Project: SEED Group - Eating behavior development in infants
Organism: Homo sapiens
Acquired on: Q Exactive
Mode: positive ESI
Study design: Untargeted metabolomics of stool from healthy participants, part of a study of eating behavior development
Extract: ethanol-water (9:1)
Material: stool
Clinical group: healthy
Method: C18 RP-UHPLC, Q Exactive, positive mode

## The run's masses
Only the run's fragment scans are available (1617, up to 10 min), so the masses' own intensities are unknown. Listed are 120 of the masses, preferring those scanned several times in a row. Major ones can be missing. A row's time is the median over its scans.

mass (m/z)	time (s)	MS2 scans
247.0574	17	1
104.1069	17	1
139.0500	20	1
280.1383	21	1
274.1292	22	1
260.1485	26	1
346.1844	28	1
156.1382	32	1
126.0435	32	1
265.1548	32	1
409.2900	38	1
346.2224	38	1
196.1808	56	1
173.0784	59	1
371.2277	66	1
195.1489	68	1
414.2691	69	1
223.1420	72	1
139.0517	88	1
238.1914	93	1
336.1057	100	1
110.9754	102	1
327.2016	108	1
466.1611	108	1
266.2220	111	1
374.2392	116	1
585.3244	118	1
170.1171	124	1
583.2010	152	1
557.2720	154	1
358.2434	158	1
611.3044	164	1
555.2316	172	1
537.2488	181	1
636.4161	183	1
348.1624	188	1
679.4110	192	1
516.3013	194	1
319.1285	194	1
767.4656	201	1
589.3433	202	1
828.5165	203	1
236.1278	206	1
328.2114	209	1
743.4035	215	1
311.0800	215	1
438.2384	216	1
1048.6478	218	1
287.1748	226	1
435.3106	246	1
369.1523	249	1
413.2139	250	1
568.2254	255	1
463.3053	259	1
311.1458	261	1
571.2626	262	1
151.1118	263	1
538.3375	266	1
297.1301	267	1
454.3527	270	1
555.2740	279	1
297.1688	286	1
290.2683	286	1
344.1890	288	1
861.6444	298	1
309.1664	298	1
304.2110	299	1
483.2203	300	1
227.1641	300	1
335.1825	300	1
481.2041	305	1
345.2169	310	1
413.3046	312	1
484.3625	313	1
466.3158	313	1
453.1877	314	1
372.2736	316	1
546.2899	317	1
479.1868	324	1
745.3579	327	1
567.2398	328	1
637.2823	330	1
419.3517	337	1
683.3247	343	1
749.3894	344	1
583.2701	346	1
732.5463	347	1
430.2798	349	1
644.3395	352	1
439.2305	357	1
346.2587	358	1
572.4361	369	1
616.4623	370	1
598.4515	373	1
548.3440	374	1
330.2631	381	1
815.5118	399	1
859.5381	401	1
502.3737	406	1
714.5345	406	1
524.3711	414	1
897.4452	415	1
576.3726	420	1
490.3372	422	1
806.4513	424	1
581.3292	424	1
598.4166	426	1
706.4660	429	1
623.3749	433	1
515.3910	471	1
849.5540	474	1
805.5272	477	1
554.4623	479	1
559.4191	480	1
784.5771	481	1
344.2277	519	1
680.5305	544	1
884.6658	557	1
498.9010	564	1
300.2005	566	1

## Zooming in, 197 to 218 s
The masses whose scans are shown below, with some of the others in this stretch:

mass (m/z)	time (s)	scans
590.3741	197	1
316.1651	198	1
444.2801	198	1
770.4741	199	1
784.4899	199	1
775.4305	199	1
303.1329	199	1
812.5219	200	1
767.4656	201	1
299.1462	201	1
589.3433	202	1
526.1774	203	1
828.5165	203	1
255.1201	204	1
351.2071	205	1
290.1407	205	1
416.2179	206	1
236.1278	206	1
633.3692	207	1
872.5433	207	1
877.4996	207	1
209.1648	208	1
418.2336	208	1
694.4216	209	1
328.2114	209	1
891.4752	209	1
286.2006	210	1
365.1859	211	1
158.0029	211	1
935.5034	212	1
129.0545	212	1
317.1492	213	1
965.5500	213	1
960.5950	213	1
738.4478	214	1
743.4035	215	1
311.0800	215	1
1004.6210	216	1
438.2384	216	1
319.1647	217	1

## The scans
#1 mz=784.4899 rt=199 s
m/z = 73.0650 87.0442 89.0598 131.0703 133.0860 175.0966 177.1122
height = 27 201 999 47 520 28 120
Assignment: [M+NH4]+ of C34H70O18, probably HO-PEG17-OH, OCCOCCOCCOCCOCCOCCOCCOCCOCCOCCOCCOCCOCCOCCOCCOCCOCCO. Confidence 0.87. Class: Organooxygen compounds.
Assigned peaks:
  87.0442 C4H7O2+
  89.0598 C4H9O2+
  131.0703 C6H11O3+
  177.1122 C8H17O4+
Chance of each structure for C34H70O18 [M+NH4]+:
  HO-PEG17-OH, OCCOCCOCCOCCOCCOCCOCCOCCOCCOCCOCCOCCOCCOCCOCCOCCOCCO 87%
  something else 13%

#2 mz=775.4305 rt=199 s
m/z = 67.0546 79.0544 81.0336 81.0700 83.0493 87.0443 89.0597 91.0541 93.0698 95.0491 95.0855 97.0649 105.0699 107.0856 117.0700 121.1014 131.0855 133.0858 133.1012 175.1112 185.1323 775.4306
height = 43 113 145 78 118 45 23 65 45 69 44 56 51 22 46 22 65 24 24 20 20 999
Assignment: By mass alone: 131.0855 C10H11+, 121.1014 C9H13+, 117.0700 C9H9+, 107.0856 C8H11+, 105.0699 C8H9+, 97.0649 C6H9O+, 95.0855 C7H11+, 95.0491 C6H7O+, 93.0698 C7H9+, 91.0541 C7H7+, 89.0597 C4H9O2+, 87.0443 C4H7O2+, 83.0493 C5H7O+, 81.0700 C6H9+, 81.0336 C5H5O+, 79.0544 C6H7+, 67.0546 C5H7+. Commonly read as 91.0541 (benzyl or tropylium), 89.0597 (polyethylene glycol unit), though other structures fit. No formula scored well. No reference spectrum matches.

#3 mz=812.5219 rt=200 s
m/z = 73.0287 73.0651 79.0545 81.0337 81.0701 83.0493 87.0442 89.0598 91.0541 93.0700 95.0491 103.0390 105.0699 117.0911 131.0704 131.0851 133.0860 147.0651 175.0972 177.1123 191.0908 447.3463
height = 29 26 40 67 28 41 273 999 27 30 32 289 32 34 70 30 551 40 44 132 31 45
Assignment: C36H78NO18+; most likely C36H74O18 as [M+NH4]+. No structure assigned. A better scan would help confirm this. Confidence 0.83.
Assigned peaks:
  79.0545 C6H7+
  81.0337 C5H5O+
  83.0493 C5H7O+
  87.0442 C4H7O2+
  89.0598 C4H9O2+
  103.0390 C4H7O3+
  131.0704 C6H11O3+
  175.0972 C8H15O4+
  177.1123 C8H17O4+
Chance of each structure for C36H74O18 [M+NH4]+:
  CCC(COCCOCCOCCOCCOCCO)(COCCOCCOCCOCCOCCO)COCCOCCOCCOCCOCCO 29%
  CCC(COCCOCCOCCOCCO)(COCCOCCOCCOCCO)COCCOCCOCCOCCOCCOCCOCCO (in silico) 4%
  CCC(CO)(COCCOCCOCCOCCOCCOCCOCCO)COCCOCCOCCOCCOCCOCCOCCOCCO (in silico) 3%
  something else 64%

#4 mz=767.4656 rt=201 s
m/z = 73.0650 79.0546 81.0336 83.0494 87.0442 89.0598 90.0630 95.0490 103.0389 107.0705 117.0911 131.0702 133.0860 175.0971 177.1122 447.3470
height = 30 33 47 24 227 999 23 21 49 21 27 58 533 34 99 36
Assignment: Comes out with scan 1, and together they fit one molecule, C34H70O18, as [M+NH4]+ there and [M+H]+ here. [M+H]+ of C34H70O18, probably HO-PEG17-OH, OCCOCCOCCOCCOCCOCCOCCOCCOCCOCCOCCOCCOCCOCCOCCOCCOCCO. Confidence 0.79.
Assigned peaks:
  81.0336 C5H5O+
  87.0442 C4H7O2+
  89.0598 C4H9O2+
  103.0389 C4H7O3+
  131.0702 C6H11O3+
  177.1122 C8H17O4+
Chance of each structure for C34H70O18 [M+H]+:
  HO-PEG17-OH, OCCOCCOCCOCCOCCOCCOCCOCCOCCOCCOCCOCCOCCOCCOCCOCCOCCO 79%
  something else 21%

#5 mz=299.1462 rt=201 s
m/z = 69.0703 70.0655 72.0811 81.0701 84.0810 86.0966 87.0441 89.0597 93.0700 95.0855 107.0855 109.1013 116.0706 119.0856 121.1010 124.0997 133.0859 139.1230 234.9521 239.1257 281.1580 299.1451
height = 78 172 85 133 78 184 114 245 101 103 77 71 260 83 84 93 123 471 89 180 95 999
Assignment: Neutral losses: C2H4O2 to 239.1257. By mass alone: 139.1230 C8H15N2+, 121.1010 C9H13+, 119.0856 C9H11+, 116.0706 C5H10NO2+, 109.1013 C8H13+, 107.0855 C8H11+, 95.0855 C7H11+, 93.0700 C7H9+, 89.0597 C4H9O2+, 87.0441 C4H7O2+, 86.0966 C5H12N+, 84.0810 C5H10N+, 81.0701 C6H9+, 72.0811 C4H10N+, 70.0655 C4H8N+, 69.0703 C5H9+. Commonly read as 89.0597 (polyethylene glycol unit), 86.0966 (leucine or isoleucine immonium), 84.0810 (lysine or pipecolate immonium), though other structures fit. Ranked ion formulas (unconfirmed): C11H19N6O4+, score 0.25. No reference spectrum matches.

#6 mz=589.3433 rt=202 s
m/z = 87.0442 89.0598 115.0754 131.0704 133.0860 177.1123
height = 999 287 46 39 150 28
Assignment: Ion formula C26H53O14+; adduct and structure open. Confidence 0.97.
Assigned peaks:
  87.0442 C4H7O2+
  89.0598 C4H9O2+
  115.0754 C6H11O2+

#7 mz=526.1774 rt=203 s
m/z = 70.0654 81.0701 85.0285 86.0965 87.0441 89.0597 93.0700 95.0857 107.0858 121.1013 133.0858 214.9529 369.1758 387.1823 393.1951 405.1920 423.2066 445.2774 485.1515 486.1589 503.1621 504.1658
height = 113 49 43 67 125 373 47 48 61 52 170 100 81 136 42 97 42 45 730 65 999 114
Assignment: Tentative composition C21H36NO10S2+. This ion alone may not settle the call. Confidence 0.61.
Assigned peaks:
  70.0654 C4H8N+
  81.0701 C6H9+
  85.0285 C4H5O2+
  86.0965 C5H12N+
  87.0441 C4H7O2+
  89.0597 C4H9O2+
  93.0700 C7H9+
  95.0857 C7H11+
  107.0858 C8H11+
  121.1013 C9H13+
  387.1823 C19H31O6S+ (C2H5NO4S lost)
  393.1951 C18H33O7S+ (C3H3NO3S lost)
  423.2066 C19H35O8S+ (C2HNO2S lost)
  485.1515 C19H33O10S2+ (C2H3N lost)

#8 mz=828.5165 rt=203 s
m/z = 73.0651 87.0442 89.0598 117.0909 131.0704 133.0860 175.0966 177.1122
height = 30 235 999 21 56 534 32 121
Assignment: [M+NH4]+ of C36H74O19, probably OCCOCCOCCOCCOCCOCCOCCOCCOCCOCCOCCOCCOCCOCCOCCOCCOCCOCCO. Confidence 0.70.
Assigned peaks:
  87.0442 C4H7O2+
  89.0598 C4H9O2+
  131.0704 C6H11O3+
  177.1122 C8H17O4+
Chance of each structure for C36H74O19 [M+NH4]+:
  OCCOCCOCCOCCOCCOCCOCCOCCOCCOCCOCCOCCOCCOCCOCCOCCOCCOCCO 70%
  something else 30%

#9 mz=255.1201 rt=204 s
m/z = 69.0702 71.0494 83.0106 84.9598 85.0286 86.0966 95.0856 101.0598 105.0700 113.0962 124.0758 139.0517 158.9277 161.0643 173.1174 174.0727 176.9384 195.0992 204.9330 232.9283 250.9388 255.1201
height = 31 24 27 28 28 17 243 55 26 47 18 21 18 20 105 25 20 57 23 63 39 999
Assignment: C11H20NaO5+; most likely C11H20O5 as [M+Na]+. No structure assigned. A better scan would help confirm this. Confidence 0.92.
Assigned peaks:
  69.0702 C5H9+ (C6H11NaO5 lost)
  71.0494 C4H7O+ (C7H13NaO4 lost)
  83.0106 C2H4NaO2+ (C9H16O3 lost)
  85.0286 C4H5O2+ (C7H15NaO3 lost)
  95.0856 C7H11+ (C4H9NaO5 lost)
  101.0598 C5H9O2+ (C6H11NaO3 lost)
  105.0700 C8H9+
  113.0962 C7H13O+ (C4H7NaO4 lost)
  173.1174 C9H17O3+ (C2H3NaO2 lost)
  195.0992 C9H16NaO3+ (C2H4O2 lost)
  255.1201 precursor

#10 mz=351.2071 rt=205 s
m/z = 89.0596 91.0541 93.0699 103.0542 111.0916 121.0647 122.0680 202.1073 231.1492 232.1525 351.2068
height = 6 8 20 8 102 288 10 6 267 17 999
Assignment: Ion formula C22H27N2O2+; adduct and structure open. Confidence 0.99.
Assigned peaks:
  93.0699 C7H9+
  111.0916 C6H11N2+
  121.0647 C8H9O+
  231.1492 C14H19N2O+ (C8H8O lost)
  351.2068 precursor

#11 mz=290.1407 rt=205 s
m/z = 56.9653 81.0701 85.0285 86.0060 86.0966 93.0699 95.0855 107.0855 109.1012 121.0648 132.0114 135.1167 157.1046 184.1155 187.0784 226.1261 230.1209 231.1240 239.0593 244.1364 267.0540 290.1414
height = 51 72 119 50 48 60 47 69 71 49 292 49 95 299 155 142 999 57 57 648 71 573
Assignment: Tentative composition C13H24NO4S+. Confidence 0.71.
Assigned peaks:
  81.0701 C6H9+
  85.0285 C4H5O2+
  86.0060 C3H4NS+
  86.0966 C5H12N+
  93.0699 C7H9+ (C6H15NO4S lost)
  95.0855 C7H11+ (C6H13NO4S lost)
  107.0855 C8H11+ (C5H13NO4S lost)
  109.1012 C8H13+ (C5H11NO4S lost)
  121.0648 C8H9O+
  132.0114 C4H6NO2S+ (C9H18O2 lost)
  135.1167 C10H15+ (C3H9NO4S lost)
  157.1046 C9H17S+ (C4H7NO4 lost)
  184.1155 C10H18NS+ (C3H6O4 lost)
  187.0784 C9H15O2S+ (C4H9NO2 lost)
  226.1261 C12H20NOS+ (CH2O2 + H2O lost)
  230.1209 C11H20NO2S+ (C2H4O2 lost)
  244.1364 C12H22NO2S+ (CH2O2 lost)
  290.1414 precursor

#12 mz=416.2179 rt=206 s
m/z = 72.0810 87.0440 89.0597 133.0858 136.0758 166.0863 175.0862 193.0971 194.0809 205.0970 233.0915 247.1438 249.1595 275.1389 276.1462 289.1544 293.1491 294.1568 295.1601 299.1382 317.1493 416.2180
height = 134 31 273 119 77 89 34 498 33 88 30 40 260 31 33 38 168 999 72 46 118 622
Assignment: Tentative composition C22H30N3O5+. This ion alone may not settle the call. Confidence 0.56.
Assigned peaks:
  72.0810 C4H10N+
  136.0758 C8H10NO+
  166.0863 C9H12NO2+
  193.0971 C10H13N2O2+
  205.0970 C11H13N2O2+
  247.1438 C14H19N2O2+ (C8H11NO3 lost)
  249.1595 C14H21N2O2+ (C8H9NO3 lost)
  293.1491 C15H21N2O4+ (C7H9NO lost)
  294.1568 C15H22N2O4+•
  299.1382 C17H19N2O3+ (C5H11NO2 lost)
  317.1493 C17H21N2O4+ (C5H9NO lost)
  416.2180 precursor

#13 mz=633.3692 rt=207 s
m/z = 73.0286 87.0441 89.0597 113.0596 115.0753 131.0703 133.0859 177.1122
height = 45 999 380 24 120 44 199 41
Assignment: Tentative composition C28H57O15+. Confidence 0.66.
Assigned peaks:
  73.0286 C3H5O2+
  87.0441 C4H7O2+
  89.0597 C4H9O2+
  115.0753 C6H11O2+
  131.0703 C6H11O3+
  177.1122 C8H17O4+
Chance of each structure for C28H56O15 [M+H]+:
  CC(=O)OCCOCCOCCOCCOCCOCCOCCOCCOCCOCCOCCOCCOCCO 35%
  COC(=O)CCOCCOCCOCCOCCOCCOCCOCCOCCOCCOCCOCCOCCO 19%
  something else 46%

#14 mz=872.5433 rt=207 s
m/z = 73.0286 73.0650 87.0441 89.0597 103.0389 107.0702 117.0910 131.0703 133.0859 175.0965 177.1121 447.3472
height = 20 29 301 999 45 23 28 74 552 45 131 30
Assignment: [M+NH4]+ of C38H78O20, probably OCCOCCOCCOCCOCCOCCOCCOCCOCCOCCOCCOCCOCCOCCOCCOCCOCCOCCOCCO. Confidence 0.73. Class: Organooxygen compounds.
Assigned peaks:
  87.0441 C4H7O2+
  89.0597 C4H9O2+
  103.0389 C4H7O3+
  131.0703 C6H11O3+
  175.0965 C8H15O4+
  177.1121 C8H17O4+
Chance of each structure for C38H78O20 [M+NH4]+:
  OCCOCCOCCOCCOCCOCCOCCOCCOCCOCCOCCOCCOCCOCCOCCOCCOCCOCCOCCO 73%
  something else 27%

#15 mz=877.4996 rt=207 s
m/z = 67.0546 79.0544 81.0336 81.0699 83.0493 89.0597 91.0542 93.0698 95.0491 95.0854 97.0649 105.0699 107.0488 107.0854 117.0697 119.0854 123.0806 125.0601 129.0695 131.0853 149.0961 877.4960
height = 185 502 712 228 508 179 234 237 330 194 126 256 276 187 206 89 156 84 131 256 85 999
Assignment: Comes out with scan 14, and together they fit one molecule, C38H78O20, as [M+NH4]+ there and [M+Na]+ here. [M+Na]+ of C38H78O20; best candidate, uncertain: OCCOCCOCCOCCOCCOCCOCCOCCOCCOCCOCCOCCOCCOCCOCCOCCOCCOCCOCCO. This ion alone may not settle the call. Confidence 0.67.
Assigned peaks:
  67.0546 C5H7+
  79.0544 C6H7+
  81.0336 C5H5O+
  81.0699 C6H9+
  83.0493 C5H7O+
  89.0597 C4H9O2+
  91.0542 C7H7+
  93.0698 C7H9+
  95.0491 C6H7O+
  95.0854 C7H11+
  97.0649 C6H9O+
  105.0699 C8H9+
  107.0488 C7H7O+
  107.0854 C8H11+
  117.0697 C9H9+
  119.0854 C9H11+
  123.0806 C8H11O+
  125.0601 C7H9O2+
  129.0695 C10H9+
  131.0853 C10H11+
  149.0961 C10H13O+
  877.4960 precursor

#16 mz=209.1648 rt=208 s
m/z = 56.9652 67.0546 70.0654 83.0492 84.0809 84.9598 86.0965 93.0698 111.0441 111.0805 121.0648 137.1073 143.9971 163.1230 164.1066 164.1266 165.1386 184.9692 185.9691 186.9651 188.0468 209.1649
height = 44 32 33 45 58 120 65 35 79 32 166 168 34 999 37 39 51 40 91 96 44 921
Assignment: Tentative composition C12H21N2O+. Confidence 0.63.
Assigned peaks:
  83.0492 C5H7O+ (C7H14N2 lost)
  84.0809 C5H10N+ (C7H11NO lost)
  86.0965 C5H12N+ (C7H9NO lost)
  121.0648 C8H9O+ (C4H12N2 lost)
  137.1073 C8H13N2+ (C4H8O lost)
  163.1230 C10H15N2+ (C2H6O lost)
  165.1386 C10H17N2+ (C2H4O lost)
  209.1649 precursor

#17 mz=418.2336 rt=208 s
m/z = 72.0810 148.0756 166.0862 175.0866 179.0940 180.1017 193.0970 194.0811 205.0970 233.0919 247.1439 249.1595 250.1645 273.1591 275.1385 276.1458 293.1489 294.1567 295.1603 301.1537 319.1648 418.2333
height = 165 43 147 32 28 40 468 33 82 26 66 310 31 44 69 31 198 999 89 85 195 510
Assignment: Ion C22H32N3O5+; neutral C22H31N3O5, RDBE 9; structure open.
Assigned peaks:
  72.0810 C4H10N+
  148.0756 C9H10NO+
  166.0862 C9H12NO2+
  180.1017 C10H14NO2+
  193.0970 C10H13N2O2+
  205.0970 C11H13N2O2+
  247.1439 C14H19N2O2+ (C8H13NO3 lost)
  249.1595 C14H21N2O2+ (C8H11NO3 lost)
  273.1591 C16H21N2O2+ (C6H11NO3 lost)
  275.1385 C15H19N2O3+ (C7H13NO2 lost)
  293.1489 C15H21N2O4+ (C7H11NO lost)
  294.1567 C15H22N2O4+•
  301.1537 C17H21N2O3+ (C5H11NO2 lost)
  319.1648 C17H23N2O4+ (C5H9NO lost)
  418.2333 precursor

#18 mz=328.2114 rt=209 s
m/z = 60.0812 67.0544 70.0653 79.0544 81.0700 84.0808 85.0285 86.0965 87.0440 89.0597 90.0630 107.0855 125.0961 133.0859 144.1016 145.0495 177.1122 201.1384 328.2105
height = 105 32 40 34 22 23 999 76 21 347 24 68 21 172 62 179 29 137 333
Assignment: Lipid: CAR 10:2;O (C17H29NO5, [M+H]+).
Assigned peaks:
  60.0812 C3H10N+
  85.0285 C4H5O2+
  86.0965 C5H12N+
  107.0855 C8H11+
  144.1016 C7H14NO2+ (C10H16O3 lost)
  145.0495 C6H9O4+ (C11H21NO lost)
  328.2105 precursor

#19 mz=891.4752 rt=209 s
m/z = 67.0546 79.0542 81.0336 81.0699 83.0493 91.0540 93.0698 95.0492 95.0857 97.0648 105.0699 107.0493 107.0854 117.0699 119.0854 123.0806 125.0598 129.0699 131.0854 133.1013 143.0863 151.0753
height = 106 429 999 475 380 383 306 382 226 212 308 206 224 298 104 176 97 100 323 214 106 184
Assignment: By mass alone: 131.0854 C10H11+, 129.0699 C10H9+, 125.0598 C7H9O2+, 123.0806 C8H11O+, 119.0854 C9H11+, 117.0699 C9H9+, 107.0854 C8H11+, 107.0493 C7H7O+, 105.0699 C8H9+, 97.0648 C6H9O+, 95.0857 C7H11+, 95.0492 C6H7O+, 93.0698 C7H9+, 91.0540 C7H7+, 83.0493 C5H7O+, 81.0699 C6H9+, 81.0336 C5H5O+, 79.0542 C6H7+, 67.0546 C5H7+. Commonly read as 91.0540 (benzyl or tropylium), though other structures fit. No formula scored well. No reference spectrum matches.

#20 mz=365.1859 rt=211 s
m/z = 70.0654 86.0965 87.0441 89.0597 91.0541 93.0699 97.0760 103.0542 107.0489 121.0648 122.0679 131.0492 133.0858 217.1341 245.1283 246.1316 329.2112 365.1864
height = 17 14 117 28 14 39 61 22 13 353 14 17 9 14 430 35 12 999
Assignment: Tentative composition C22H25N2O3+. This ion alone may not settle the call. Confidence 0.54.
Assigned peaks:
  87.0441 C4H7O2+
  93.0699 C7H9+
  97.0760 C5H9N2+
  103.0542 C8H7+
  121.0648 C8H9O+
  245.1283 C14H17N2O2+ (C8H8O lost)
  365.1864 precursor

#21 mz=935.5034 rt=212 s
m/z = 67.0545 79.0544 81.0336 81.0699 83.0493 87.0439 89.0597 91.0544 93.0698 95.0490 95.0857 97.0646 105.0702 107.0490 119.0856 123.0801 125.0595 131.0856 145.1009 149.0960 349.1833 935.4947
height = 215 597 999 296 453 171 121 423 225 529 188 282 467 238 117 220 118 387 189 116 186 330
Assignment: Tentative composition C42H72N8NaO14+. This ion alone may not settle the call. Confidence 0.66.
Assigned peaks:
  67.0545 C5H7+
  79.0544 C6H7+
  81.0336 C5H5O+
  81.0699 C6H9+
  83.0493 C5H7O+
  87.0439 C4H7O2+
  89.0597 C4H9O2+
  91.0544 C7H7+
  93.0698 C7H9+
  95.0490 C6H7O+
  95.0857 C7H11+
  97.0646 C6H9O+
  105.0702 C8H9+
  107.0490 C7H7O+
  119.0856 C9H11+
  123.0801 C8H11O+
  125.0595 C7H9O2+
  131.0856 C10H11+
  145.1009 C11H13+
  149.0960 C10H13O+
  935.4947 precursor

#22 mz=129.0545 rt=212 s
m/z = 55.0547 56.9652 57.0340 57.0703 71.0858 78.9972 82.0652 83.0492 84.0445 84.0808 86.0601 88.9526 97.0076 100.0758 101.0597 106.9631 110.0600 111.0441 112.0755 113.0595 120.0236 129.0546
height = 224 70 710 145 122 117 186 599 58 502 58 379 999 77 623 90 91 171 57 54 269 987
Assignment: Neutral losses: H2O to 111.0441, CO to 101.0597, CH2O2 to 83.0492, C2H2O3 to 55.0547. By mass alone: 113.0595 C6H9O2+, 111.0441 C6H7O2+, 101.0597 C5H9O2+, 84.0445 C4H6NO+, 83.0492 C5H7O+, 57.0703 C4H9+, 57.0340 C3H5O+, 55.0547 C4H7+. No formula scored well. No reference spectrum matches.

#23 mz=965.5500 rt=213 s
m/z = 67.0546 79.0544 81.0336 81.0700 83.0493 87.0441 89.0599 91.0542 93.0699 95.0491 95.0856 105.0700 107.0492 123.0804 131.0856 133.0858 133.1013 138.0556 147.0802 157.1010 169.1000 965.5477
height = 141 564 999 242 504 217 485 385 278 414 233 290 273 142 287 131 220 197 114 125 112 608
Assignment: C44H85O22+; most likely C22H42O11 as [2M+H]+. No structure assigned. This ion alone may not settle the call. Confidence 0.80.
Assigned peaks:
  67.0546 C5H7+
  79.0544 C6H7+
  81.0336 C5H5O+
  81.0700 C6H9+
  83.0493 C5H7O+
  87.0441 C4H7O2+
  89.0599 C4H9O2+
  91.0542 C7H7+
  93.0699 C7H9+
  95.0491 C6H7O+
  95.0856 C7H11+
  105.0700 C8H9+
  107.0492 C7H7O+
  123.0804 C8H11O+
  131.0856 C10H11+
  147.0802 C10H11O+
  157.1010 C12H13+
  965.5477 precursor

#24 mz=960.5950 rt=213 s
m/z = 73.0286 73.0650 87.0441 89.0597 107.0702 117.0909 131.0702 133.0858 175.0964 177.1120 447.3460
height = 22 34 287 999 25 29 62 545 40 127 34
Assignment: [M+NH4]+ of C42H86O22, probably OCCOCCOCCOCCOCCOCCOCCOCCOCCOCCOCCOCCOCCOCCOCCOCCOCCOCCOCCOCCOCCO. Confidence 0.77.
Assigned peaks:
  87.0441 C4H7O2+
  89.0597 C4H9O2+
  131.0702 C6H11O3+
  175.0964 C8H15O4+
  177.1120 C8H17O4+
Chance of each structure for C42H86O22 [M+NH4]+:
  OCCOCCOCCOCCOCCOCCOCCOCCOCCOCCOCCOCCOCCOCCOCCOCCOCCOCCOCCOCCOCCO 77%
  something else 23%

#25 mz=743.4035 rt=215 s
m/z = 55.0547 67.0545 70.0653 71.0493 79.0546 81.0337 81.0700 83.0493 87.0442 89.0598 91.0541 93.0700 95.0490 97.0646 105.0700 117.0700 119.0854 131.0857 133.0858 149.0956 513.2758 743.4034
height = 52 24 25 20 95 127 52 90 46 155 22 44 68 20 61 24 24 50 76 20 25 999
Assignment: By mass alone: 131.0857 C10H11+, 119.0854 C9H11+, 117.0700 C9H9+, 105.0700 C8H9+, 97.0646 C6H9O+, 95.0490 C6H7O+, 93.0700 C7H9+, 91.0541 C7H7+, 89.0598 C4H9O2+, 87.0442 C4H7O2+, 83.0493 C5H7O+, 81.0700 C6H9+, 81.0337 C5H5O+, 79.0546 C6H7+, 71.0493 C4H7O+, 70.0653 C4H8N+, 67.0545 C5H7+, 55.0547 C4H7+. Commonly read as 89.0598 (polyethylene glycol unit), 70.0653 (proline immonium), though other structures fit. No formula scored well. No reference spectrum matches.

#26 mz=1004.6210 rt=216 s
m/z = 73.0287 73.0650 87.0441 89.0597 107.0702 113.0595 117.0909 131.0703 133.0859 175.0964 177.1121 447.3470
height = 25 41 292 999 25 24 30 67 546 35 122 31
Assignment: [M+NH4]+ of C44H90O23, probably OCCOCCOCCOCCOCCOCCOCCOCCOCCOCCOCCOCCOCCOCCOCCOCCOCCOCCOCCOCCOCCOCCO. Confidence 0.75.
Assigned peaks:
  73.0650 C4H9O+
  87.0441 C4H7O2+
  89.0597 C4H9O2+
  131.0703 C6H11O3+
  177.1121 C8H17O4+
Chance of each structure for C44H90O23 [M+NH4]+:
  OCCOCCOCCOCCOCCOCCOCCOCCOCCOCCOCCOCCOCCOCCOCCOCCOCCOCCOCCOCCOCCOCCO 75%
  something else 25%

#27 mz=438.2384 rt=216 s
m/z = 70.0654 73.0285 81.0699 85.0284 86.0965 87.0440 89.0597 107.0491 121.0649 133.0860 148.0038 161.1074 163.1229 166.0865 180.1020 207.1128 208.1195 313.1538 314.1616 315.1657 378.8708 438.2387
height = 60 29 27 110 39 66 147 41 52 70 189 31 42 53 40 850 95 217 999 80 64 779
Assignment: By mass alone: 121.0649 C8H9O+, 89.0597 C4H9O2+, 87.0440 C4H7O2+, 85.0284 C4H5O2+, 70.0654 C4H8N+. Ranked ion formulas (unconfirmed): C25H32N3O4+, score 0.38. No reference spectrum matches.

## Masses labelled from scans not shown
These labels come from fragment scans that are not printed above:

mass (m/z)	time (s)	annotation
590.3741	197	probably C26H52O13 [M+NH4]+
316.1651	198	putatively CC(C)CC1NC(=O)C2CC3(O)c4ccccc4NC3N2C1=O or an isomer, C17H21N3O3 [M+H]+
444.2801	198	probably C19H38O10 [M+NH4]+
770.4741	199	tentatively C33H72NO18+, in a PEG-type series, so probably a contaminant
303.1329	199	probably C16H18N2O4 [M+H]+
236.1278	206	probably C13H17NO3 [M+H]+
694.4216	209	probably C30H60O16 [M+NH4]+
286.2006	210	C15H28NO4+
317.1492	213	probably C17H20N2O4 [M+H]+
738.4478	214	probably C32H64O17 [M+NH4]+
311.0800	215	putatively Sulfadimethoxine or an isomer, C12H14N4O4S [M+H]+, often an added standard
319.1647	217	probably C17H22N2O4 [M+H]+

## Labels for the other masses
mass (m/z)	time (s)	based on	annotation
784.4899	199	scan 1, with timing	probably [M+NH4]+ of the molecule that gives 767.4656 (likely HO-PEG17-OH), usually a lab contaminant
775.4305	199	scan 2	unlabelled
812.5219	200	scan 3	probably C36H74O18 [M+NH4]+
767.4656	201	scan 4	likely HO-PEG17-OH, C34H70O18 [M+H]+, usually a lab contaminant
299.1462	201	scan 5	unlabelled
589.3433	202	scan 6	C26H53O14+, in a PEG-type series, so probably a contaminant
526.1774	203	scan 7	tentatively C21H36NO10S2+
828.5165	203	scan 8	likely OCCOCCOCCOCCOCCOCCOCCOCCOCCOCCOCCOCCOCCOCCOCCOCCOCCOCCO, C36H74O19 [M+NH4]+, usually a lab contaminant
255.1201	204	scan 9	probably C11H20O5 [M+Na]+
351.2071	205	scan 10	C22H27N2O2+
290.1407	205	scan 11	tentatively C13H24NO4S+
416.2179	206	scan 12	tentatively C22H30N3O5+
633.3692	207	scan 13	tentatively C28H57O15+, in a PEG-type series, so probably a contaminant
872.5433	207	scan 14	likely OCCOCCOCCOCCOCCOCCOCCOCCOCCOCCOCCOCCOCCOCCOCCOCCOCCOCCOCCO, C38H78O20 [M+NH4]+, usually a lab contaminant
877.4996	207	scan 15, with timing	probably [M+Na]+ of the molecule that gives 872.5433 (C38H78O20), usually a lab contaminant
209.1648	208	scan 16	tentatively C12H21N2O+
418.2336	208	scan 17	C22H32N3O5+
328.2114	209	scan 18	CAR 10:2;O, C17H29NO5 [M+H]+
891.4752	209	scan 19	unlabelled
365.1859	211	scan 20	tentatively C22H25N2O3+
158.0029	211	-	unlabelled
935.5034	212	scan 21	tentatively C42H72N8NaO14+
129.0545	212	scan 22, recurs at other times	unlabelled (perhaps background, or a peak's tail)
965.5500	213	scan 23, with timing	probably C22H42O11 [2M+H]+, though it may just be [M+Na]+ of the molecule that gives 960.5950 (C42H86O22), usually a lab contaminant
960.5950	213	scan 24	likely OCCOCCOCCOCCOCCOCCOCCOCCOCCOCCOCCOCCOCCOCCOCCOCCOCCOCCOCCOCCOCCO, C42H86O22 [M+NH4]+, usually a lab contaminant
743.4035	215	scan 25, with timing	probably [M+Na]+ of the molecule that gives 738.4478 (C32H64O17)
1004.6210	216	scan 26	likely OCCOCCOCCOCCOCCOCCOCCOCCOCCOCCOCCOCCOCCOCCOCCOCCOCCOCCOCCOCCOCCOCCO, C44H90O23 [M+NH4]+, usually a lab contaminant
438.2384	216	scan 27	unlabelled

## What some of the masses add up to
- At 201 s, 2 masses probably come from one molecule, likely HO-PEG17-OH (C34H70O18), usually a lab contaminant: 767.4656 [M+H]+ and 784.4899 [M+NH4]+.
- At 207 s, 2 masses probably come from one molecule, likely OCCOCCOCCOCCOCCOCCOCCOCCOCCOCCOCCOCCOCCOCCOCCOCCOCCOCCOCCO (C38H78O20), usually a lab contaminant: 872.5433 [M+NH4]+ and 877.4996 [M+Na]+.
- At 214 s, 2 masses probably come from one molecule, C32H64O17: 738.4478 [M+NH4]+ and 743.4035 [M+Na]+.